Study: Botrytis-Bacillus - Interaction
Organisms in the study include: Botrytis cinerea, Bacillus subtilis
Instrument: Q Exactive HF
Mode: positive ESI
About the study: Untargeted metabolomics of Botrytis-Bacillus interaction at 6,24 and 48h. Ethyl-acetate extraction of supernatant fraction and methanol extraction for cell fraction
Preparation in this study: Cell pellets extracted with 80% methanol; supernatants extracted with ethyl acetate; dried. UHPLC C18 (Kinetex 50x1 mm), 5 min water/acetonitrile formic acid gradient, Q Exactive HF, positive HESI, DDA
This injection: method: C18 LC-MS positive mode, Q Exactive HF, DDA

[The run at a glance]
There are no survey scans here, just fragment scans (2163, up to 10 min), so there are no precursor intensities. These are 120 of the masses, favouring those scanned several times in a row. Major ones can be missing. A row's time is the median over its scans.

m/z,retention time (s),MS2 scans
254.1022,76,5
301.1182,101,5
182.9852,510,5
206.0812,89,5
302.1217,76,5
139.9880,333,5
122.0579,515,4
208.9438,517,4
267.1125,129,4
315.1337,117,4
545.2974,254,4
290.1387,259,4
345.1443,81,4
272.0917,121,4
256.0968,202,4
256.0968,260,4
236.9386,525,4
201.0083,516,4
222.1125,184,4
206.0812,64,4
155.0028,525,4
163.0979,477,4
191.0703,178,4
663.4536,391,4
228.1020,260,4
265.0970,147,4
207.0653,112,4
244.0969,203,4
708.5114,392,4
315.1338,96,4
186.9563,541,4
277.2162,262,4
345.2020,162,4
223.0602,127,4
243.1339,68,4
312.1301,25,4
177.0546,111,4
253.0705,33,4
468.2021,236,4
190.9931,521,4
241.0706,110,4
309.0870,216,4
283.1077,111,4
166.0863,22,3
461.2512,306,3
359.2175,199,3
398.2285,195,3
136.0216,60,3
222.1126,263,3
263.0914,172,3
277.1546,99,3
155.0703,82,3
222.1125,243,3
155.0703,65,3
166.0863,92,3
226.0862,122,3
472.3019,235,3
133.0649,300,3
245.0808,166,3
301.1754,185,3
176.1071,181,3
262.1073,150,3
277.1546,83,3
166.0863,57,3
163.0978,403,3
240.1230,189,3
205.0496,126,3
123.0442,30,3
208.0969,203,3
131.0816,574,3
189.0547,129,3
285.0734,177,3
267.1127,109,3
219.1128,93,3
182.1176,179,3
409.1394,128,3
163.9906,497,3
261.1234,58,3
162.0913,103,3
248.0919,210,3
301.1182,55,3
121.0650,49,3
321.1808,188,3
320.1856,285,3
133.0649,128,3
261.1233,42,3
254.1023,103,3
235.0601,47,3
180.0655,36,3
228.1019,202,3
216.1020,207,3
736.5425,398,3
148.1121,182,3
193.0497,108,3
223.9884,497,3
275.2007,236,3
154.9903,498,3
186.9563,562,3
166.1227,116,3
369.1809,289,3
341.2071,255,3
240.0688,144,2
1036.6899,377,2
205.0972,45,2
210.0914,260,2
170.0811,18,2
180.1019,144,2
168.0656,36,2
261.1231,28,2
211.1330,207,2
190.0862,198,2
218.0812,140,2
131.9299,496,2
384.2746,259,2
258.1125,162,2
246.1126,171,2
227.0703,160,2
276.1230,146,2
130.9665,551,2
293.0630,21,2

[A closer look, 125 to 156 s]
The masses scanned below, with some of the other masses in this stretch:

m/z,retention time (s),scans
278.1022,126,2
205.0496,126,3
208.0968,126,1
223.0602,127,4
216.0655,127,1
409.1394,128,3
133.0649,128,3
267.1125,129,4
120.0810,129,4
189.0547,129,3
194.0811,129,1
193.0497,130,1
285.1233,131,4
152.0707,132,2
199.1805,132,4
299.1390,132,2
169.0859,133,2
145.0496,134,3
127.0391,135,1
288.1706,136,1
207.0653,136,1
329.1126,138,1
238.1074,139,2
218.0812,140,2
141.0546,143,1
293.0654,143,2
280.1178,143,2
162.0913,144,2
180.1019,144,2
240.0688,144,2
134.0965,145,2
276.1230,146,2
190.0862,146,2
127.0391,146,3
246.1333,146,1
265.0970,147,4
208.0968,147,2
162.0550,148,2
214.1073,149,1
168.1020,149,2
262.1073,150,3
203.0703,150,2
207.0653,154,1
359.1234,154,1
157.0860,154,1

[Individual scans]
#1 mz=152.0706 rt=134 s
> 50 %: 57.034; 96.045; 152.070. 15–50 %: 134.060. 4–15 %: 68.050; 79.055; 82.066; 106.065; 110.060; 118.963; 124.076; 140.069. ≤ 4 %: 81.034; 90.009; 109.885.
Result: Composition C8H10NO2+; not identified further.
Assigned peaks:
  152.070 C8H10NO2+ (precursor)
  134.060 C8H8NO+ loss of H2O
  124.076 C7H10NO+ loss of CO
  110.060 C6H8NO+ loss of C2H2O
  106.065 C7H8N+ loss of CH2O2
  96.045 C5H6NO+ loss of C3H4O
  82.066 C5H8N+ loss of C3H2O2
  81.034 C5H5O+ loss of C3H5NO
  79.055 C6H7+ loss of C2H3NO2
  68.050 C4H6N+ loss of C4H4O2
  57.034 C3H5O+ loss of C5H5NO

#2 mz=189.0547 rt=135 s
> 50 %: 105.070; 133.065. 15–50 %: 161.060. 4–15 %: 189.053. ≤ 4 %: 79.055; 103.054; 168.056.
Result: Composition C11H9O3+; not identified further.
Assigned peaks:
  189.053 C11H9O3+ (precursor)
  161.060 C10H9O2+ loss of CO
  133.065 C9H9O+ loss of C2O2
  105.070 C8H9+ loss of C3O3

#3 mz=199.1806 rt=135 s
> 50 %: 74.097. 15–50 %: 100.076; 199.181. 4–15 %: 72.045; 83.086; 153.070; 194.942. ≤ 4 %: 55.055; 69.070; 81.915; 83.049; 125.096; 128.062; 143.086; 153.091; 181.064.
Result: Ion C11H23N2O+, likely [M+H]+ of C11H22N2O; structure open. Class: Organic carbonic acids and derivatives.
Structure candidates for C11H22N2O [M+H]+, most likely first:
  3-cyclohexyl-1,1-diethylurea, CCN(CC)C(=O)NC1CCCCC1 0.20
  something else 0.80
Assigned peaks:
  199.181 C11H23N2O+ (precursor)
  100.076 C5H10NO+ loss of C6H13N
  83.086 C6H11+ loss of C5H12N2O
  74.097 C4H12N+ loss of C7H11NO
  72.045 C3H6NO+ loss of C8H17N

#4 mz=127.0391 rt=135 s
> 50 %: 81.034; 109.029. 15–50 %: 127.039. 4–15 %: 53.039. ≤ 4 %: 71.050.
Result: Composition C6H7O3+; not identified further.
Assigned peaks:
  127.039 C6H7O3+ (precursor)
  109.029 C6H5O2+ loss of H2O
  81.034 C5H5O+ loss of CH2O2
  53.039 C4H5+ loss of C2H2O3

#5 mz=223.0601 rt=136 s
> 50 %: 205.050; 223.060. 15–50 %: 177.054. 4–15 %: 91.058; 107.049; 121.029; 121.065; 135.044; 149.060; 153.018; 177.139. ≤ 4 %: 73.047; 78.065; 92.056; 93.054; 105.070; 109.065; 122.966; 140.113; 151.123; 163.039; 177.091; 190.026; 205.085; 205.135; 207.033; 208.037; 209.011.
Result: Ion C11H11O5+, likely [M+H]+ of C11H10O5; structure open.
Assigned peaks:
  223.060 C11H11O5+ (precursor)
  205.050 C11H9O4+ loss of H2O
  177.054 C10H9O3+ loss of CH2O2
  153.018 C7H5O4+ loss of C4H6O
  149.060 C9H9O2+ loss of C2H2O3
  135.044 C8H7O2+ loss of C3H4O3
  121.065 C8H9O+ loss of C3H2O4
  121.029 C7H5O2+ loss of C4H6O3
  107.049 C7H7O+ loss of C4H4O4

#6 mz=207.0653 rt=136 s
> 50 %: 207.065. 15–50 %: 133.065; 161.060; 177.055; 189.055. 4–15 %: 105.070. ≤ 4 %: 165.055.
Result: Composition C11H11O4+; not identified further.
Assigned peaks:
  207.065 C11H11O4+ (precursor)
  189.055 C11H9O3+ loss of H2O
  177.055 C10H9O3+ loss of CH2O
  161.060 C10H9O2+ loss of CH2O2
  133.065 C9H9O+ loss of C2H2O3
  105.070 C8H9+ loss of C3H2O4

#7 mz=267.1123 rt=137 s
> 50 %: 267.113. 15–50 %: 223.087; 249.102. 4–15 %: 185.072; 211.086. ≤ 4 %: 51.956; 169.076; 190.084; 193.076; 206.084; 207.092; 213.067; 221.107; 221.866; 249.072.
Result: Ion C16H15N2O2+, likely [M+H]+ of C16H14N2O2; structure open.
Structure candidates for C16H14N2O2 [M+H]+, most likely first:
  O=CCCCC(=O)c1nccc2c1[nH]c1ccccc12 (in silico) 0.11
  CC(=O)CCC(=O)c1nccc2c1[nH]c1ccccc12 (in silico) 0.05
  something else 0.84
Assigned peaks:
  267.113 C16H15N2O2+ (precursor)
  249.102 C16H13N2O+ loss of H2O
  223.087 C14H11N2O+ loss of C2H4O
  221.107 C15H13N2+ loss of CH2O2
  213.067 C12H9N2O2+ loss of C4H6
  211.086 C13H11N2O+ loss of C3H4O
  207.092 C14H11N2+ loss of C2H4O2
  185.072 C11H9N2O+ loss of C5H6O
  169.076 C11H9N2+ loss of C5H6O2

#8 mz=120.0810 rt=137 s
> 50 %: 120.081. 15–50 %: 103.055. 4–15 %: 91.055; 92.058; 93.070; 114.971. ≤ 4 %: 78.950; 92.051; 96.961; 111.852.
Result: Composition C8H10N+; not identified further. May be an in-source fragment.
Assigned peaks:
  120.081 C8H10N+ (precursor)
  103.055 C8H7+ loss of NH3
  93.070 C7H9+ loss of HCN
  91.055 C7H7+ loss of CH3N

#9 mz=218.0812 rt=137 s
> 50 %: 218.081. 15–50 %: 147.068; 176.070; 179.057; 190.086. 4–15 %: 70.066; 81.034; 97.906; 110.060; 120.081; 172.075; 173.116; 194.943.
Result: Composition C12H12NO3+; not identified further.
Structure candidates for C12H11NO3 [M+H]+, most likely first:
  1-(2-oxo-3,4-dihydro-1H-quinolin-6-yl)propane-1,2-dione, CC(=O)C(=O)c1ccc2c(c1)CCC(=O)N2 0.10
  something else 0.90
Assigned peaks:
  218.081 C12H12NO3+ (precursor)
  190.086 C11H12NO2+ loss of CO
  179.057 C9H9NO3+•
  176.070 C10H10NO2+ loss of C2H2O
  172.075 C11H10NO+ loss of CH2O2
  147.068 C9H9NO+•
  120.081 C8H10N+ loss of C4H2O3
  110.060 C6H8NO+ loss of C6H4O2
  81.034 C5H5O+ loss of C7H7NO2
  70.066 C4H8N+ loss of C8H4O3

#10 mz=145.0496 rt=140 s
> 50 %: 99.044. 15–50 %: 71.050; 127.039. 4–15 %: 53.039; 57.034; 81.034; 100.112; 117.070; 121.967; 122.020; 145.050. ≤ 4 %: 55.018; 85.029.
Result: Composition C6H9O4+; not identified further. May be an in-source fragment.
Assigned peaks:
  145.050 C6H9O4+ (precursor)
  127.039 C6H7O3+ loss of H2O
  99.044 C5H7O2+ loss of CH2O2
  81.034 C5H5O+ loss of CH2O2 + H2O
  71.050 C4H7O+ loss of C2H2O3
  57.034 C3H5O+ loss of C3H4O3
  53.039 C4H5+ loss of C2H4O4

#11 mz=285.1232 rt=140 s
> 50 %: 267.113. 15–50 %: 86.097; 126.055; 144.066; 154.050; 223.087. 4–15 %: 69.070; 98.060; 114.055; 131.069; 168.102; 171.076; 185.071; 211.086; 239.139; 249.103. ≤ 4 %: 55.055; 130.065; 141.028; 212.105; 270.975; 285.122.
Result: Ion C16H17N2O3+, likely [M+H]+ of C16H16N2O3; structure open.
Structure candidates for C16H16N2O3 [M+H]+, most likely first:
  Fusarindole D, O=C(CCC(O)CO)c1nccc2c1[nH]c1ccccc12 0.24
  Fusarindole E, O=C(c1nccc2c1[nH]c1ccccc12)C(O)CCCO 0.06
  O=C(CCCC(O)O)c1nccc2c1[nH]c1ccccc12 (in silico) 0.04
  O=C(CCCCO)c1nccc2c1[nH]c1ccc(O)cc12 0.04
  something else 0.62
Assigned peaks:
  285.122 C16H17N2O3+ (precursor)
  267.113 C16H15N2O2+ loss of H2O
  249.103 C16H13N2O+ loss of 2 H2O
  223.087 C14H11N2O+ loss of C2H6O2
  185.071 C11H9N2O+ loss of C5H8O2
  171.076 C7H11N2O3+ loss of C9H6
  154.050 C7H8NO3+ loss of C9H9N
  144.066 C6H10NO3+ loss of C10H7N
  126.055 C6H8NO2+ loss of C10H9NO
  114.055 C5H8NO2+ loss of C11H9NO
  98.060 C5H8NO+ loss of C11H9NO2
  69.070 C5H9+

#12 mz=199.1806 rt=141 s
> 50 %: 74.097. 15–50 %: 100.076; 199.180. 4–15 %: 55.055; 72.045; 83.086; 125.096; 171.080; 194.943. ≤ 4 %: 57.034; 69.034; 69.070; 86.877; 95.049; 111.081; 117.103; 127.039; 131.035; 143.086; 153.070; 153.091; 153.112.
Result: Ion C11H23N2O+, likely [M+H]+ of C11H22N2O; structure open. Class: Organic carbonic acids and derivatives.
Structure candidates for C11H22N2O [M+H]+, most likely first:
  3-cyclohexyl-1,1-diethylurea, CCN(CC)C(=O)NC1CCCCC1 0.20
  something else 0.80
Assigned peaks:
  199.180 C11H23N2O+ (precursor)
  125.096 C8H13O+ loss of C3H10N2
  100.076 C5H10NO+ loss of C6H13N
  83.086 C6H11+ loss of C5H12N2O
  74.097 C4H12N+ loss of C7H11NO
  72.045 C3H6NO+ loss of C8H17N
  55.055 C4H7+ loss of C7H16N2O

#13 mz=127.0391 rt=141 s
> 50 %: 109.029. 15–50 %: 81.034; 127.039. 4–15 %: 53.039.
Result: Composition C6H7O3+; not identified further.
Assigned peaks:
  127.039 C6H7O3+ (precursor)
  109.029 C6H5O2+ loss of H2O
  81.034 C5H5O+ loss of CH2O2
  53.039 C4H5+ loss of C2H2O3

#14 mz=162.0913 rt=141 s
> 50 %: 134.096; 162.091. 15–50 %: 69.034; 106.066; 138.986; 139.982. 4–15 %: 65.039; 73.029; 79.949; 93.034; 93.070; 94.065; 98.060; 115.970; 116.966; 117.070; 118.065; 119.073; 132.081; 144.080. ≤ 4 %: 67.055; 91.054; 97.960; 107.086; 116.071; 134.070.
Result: Composition C10H12NO+; not identified further.
Assigned peaks:
  162.091 C10H12NO+ (precursor)
  144.080 C10H10N+ loss of H2O
  134.096 C9H12N+ loss of CO
  132.081 C9H10N+ loss of CH2O
  118.065 C8H8N+ loss of C2H4O
  117.070 C9H9+ loss of CH3NO
  106.066 C7H8N+ loss of C3H4O
  98.060 C5H8NO+ loss of C5H4
  94.065 C6H8N+ loss of C4H4O
  93.070 C7H9+ loss of C3H3NO
  93.034 C6H5O+ loss of C4H7N
  69.034 C4H5O+ loss of C6H7N
  65.039 C5H5+ loss of C5H7NO

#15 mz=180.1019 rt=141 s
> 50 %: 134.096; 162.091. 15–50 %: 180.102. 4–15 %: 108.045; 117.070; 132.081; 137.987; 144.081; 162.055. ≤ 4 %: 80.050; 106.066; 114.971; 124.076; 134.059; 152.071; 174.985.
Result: Ion C10H14NO2+, likely [M+H]+ of C10H13NO2; structure open.
Assigned peaks:
  180.102 C10H14NO2+ (precursor)
  162.091 C10H12NO+ loss of H2O
  144.081 C10H10N+ loss of 2 H2O
  134.096 C9H12N+ loss of CH2O2
  132.081 C9H10N+ loss of CH4O2
  117.070 C9H9+ loss of CH5NO2
  108.045 C6H6NO+ loss of C4H8O

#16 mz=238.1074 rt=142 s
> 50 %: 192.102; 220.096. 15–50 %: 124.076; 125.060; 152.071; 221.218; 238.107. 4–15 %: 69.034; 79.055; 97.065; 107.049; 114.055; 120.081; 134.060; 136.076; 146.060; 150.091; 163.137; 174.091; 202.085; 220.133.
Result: Ion C12H16NO4+, likely [M+H]+ of C12H15NO4; structure open.
Assigned peaks:
  238.107 C12H16NO4+ (precursor)
  220.096 C12H14NO3+ loss of H2O
  192.102 C11H14NO2+ loss of CH2O2
  174.091 C11H12NO+ loss of CH2O2 + H2O
  152.071 C8H10NO2+ loss of C4H6O2
  150.091 C9H12NO+ loss of C3H4O3
  146.060 C9H8NO+ loss of C3H8O3
  136.076 C8H10NO+ loss of C4H6O3
  134.060 C8H8NO+ loss of C4H8O3
  125.060 C7H9O2+ loss of C5H7NO2
  124.076 C7H10NO+ loss of C5H6O3
  120.081 C8H10N+ loss of C4H6O4
  114.055 C5H8NO2+ loss of C7H8O2
  107.049 C7H7O+ loss of C5H9NO3
  97.065 C6H9O+ loss of C6H7NO3
  79.055 C6H7+ loss of C6H9NO4
  69.034 C4H5O+ loss of C8H11NO3

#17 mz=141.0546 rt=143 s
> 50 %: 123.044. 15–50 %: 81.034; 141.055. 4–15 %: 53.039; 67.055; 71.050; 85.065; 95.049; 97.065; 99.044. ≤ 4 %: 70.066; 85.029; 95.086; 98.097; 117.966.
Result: Ion C7H9O3+, likely [M+H]+ of C7H8O3; structure open.
Structure candidates for C7H8O3 [M+H]+, most likely first:
  2-(2-oxopropyl)-2H-furan-5-one, CC(=O)CC1C=CC(=O)O1 0.03
  4-(2-oxopropyl)-2H-furan-5-one, CC(=O)CC1=CCOC1=O 0.03
  1-acetyl-3-oxabicyclo[3.1.0]hexan-2-one, CC(=O)C12CC1COC2=O 0.03
  5-acetyl-5-methylfuran-2-one, CC(=O)C1(C)C=CC(=O)O1 0.03
  4-acetyl-2,3-dihydropyran-6-one, CC(=O)C1=CC(=O)OCC1 0.03
  something else 0.85
Assigned peaks:
  141.055 C7H9O3+ (precursor)
  123.044 C7H7O2+ loss of H2O
  99.044 C5H7O2+ loss of C2H2O
  97.065 C6H9O+ loss of CO2
  95.049 C6H7O+ loss of CH2O2
  85.065 C5H9O+ loss of C2O2
  81.034 C5H5O+ loss of C2H4O2
  71.050 C4H7O+ loss of C3H2O2
  67.055 C5H7+ loss of C2H2O3
  53.039 C4H5+ loss of C3H4O3

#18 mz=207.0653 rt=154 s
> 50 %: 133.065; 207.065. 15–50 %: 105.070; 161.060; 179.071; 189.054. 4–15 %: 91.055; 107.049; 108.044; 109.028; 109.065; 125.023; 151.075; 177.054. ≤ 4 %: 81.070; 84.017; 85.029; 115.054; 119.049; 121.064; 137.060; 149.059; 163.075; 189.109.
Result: Ion C11H11O4+, likely [M+H]+ of C11H10O4; structure open.
Assigned peaks:
  207.065 C11H11O4+ (precursor)
  189.054 C11H9O3+ loss of H2O
  179.071 C10H11O3+ loss of CO
  177.054 C10H9O3+ loss of CH2O
  161.060 C10H9O2+ loss of CH2O2
  151.075 C9H11O2+ loss of C2O2
  133.065 C9H9O+ loss of C2H2O3
  125.023 C6H5O3+ loss of C5H6O
  109.065 C7H9O+ loss of C4H2O3
  109.028 C6H5O2+ loss of C5H6O2
  107.049 C7H7O+ loss of C4H4O3
  105.070 C8H9+ loss of C3H2O4
  91.055 C7H7+ loss of C4H4O4

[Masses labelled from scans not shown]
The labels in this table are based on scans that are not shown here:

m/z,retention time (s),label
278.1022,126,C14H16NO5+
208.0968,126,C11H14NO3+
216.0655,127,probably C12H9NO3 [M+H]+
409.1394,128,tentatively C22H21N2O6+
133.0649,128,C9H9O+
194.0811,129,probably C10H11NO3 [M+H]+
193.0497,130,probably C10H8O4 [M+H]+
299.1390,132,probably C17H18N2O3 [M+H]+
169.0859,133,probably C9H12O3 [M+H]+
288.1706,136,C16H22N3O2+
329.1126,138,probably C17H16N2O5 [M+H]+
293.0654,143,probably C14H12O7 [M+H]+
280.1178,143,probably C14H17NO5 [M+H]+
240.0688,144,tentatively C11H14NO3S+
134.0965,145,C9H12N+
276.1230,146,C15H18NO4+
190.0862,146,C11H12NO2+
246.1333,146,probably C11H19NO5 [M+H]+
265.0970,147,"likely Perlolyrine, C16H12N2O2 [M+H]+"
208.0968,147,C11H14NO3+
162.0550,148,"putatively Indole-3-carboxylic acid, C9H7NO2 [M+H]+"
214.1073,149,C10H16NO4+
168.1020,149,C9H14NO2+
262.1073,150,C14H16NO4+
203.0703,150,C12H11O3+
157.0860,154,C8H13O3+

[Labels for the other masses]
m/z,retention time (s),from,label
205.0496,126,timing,probably [M+H-H2O]+ of the molecule that gives 223.0602 (C11H10O5)
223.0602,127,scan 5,probably C11H10O5 [M+H]+
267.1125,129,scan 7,probably C16H14N2O2 [M+H]+
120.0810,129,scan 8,C8H10N+
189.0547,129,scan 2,C11H9O3+
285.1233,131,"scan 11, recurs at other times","probably C16H16N2O3 [M+H]+ (perhaps background, or a peak's tail)"
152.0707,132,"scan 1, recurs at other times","C8H10NO2+ (perhaps background, or a peak's tail)"
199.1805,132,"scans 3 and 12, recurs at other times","probably C11H22N2O [M+H]+ (perhaps background, or a peak's tail)"
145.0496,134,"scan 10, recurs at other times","C6H9O4+ (perhaps background, or a peak's tail)"
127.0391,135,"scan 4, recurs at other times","C6H7O3+ (perhaps background, or a peak's tail)"
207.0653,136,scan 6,C11H11O4+
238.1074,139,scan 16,probably C12H15NO4 [M+H]+
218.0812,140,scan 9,C12H12NO3+
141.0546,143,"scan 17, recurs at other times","probably C7H8O3 [M+H]+ (perhaps background, or a peak's tail)"
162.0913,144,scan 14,C10H12NO+
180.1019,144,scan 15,probably C10H13NO2 [M+H]+
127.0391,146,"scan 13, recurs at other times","C6H7O3+ (perhaps background, or a peak's tail)"
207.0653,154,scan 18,probably C11H10O4 [M+H]+
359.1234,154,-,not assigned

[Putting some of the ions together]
- At 127 s, 2 masses probably come from one molecule, C11H10O5: 223.0602 [M+H]+ and 205.0496 [M+H-H2O]+.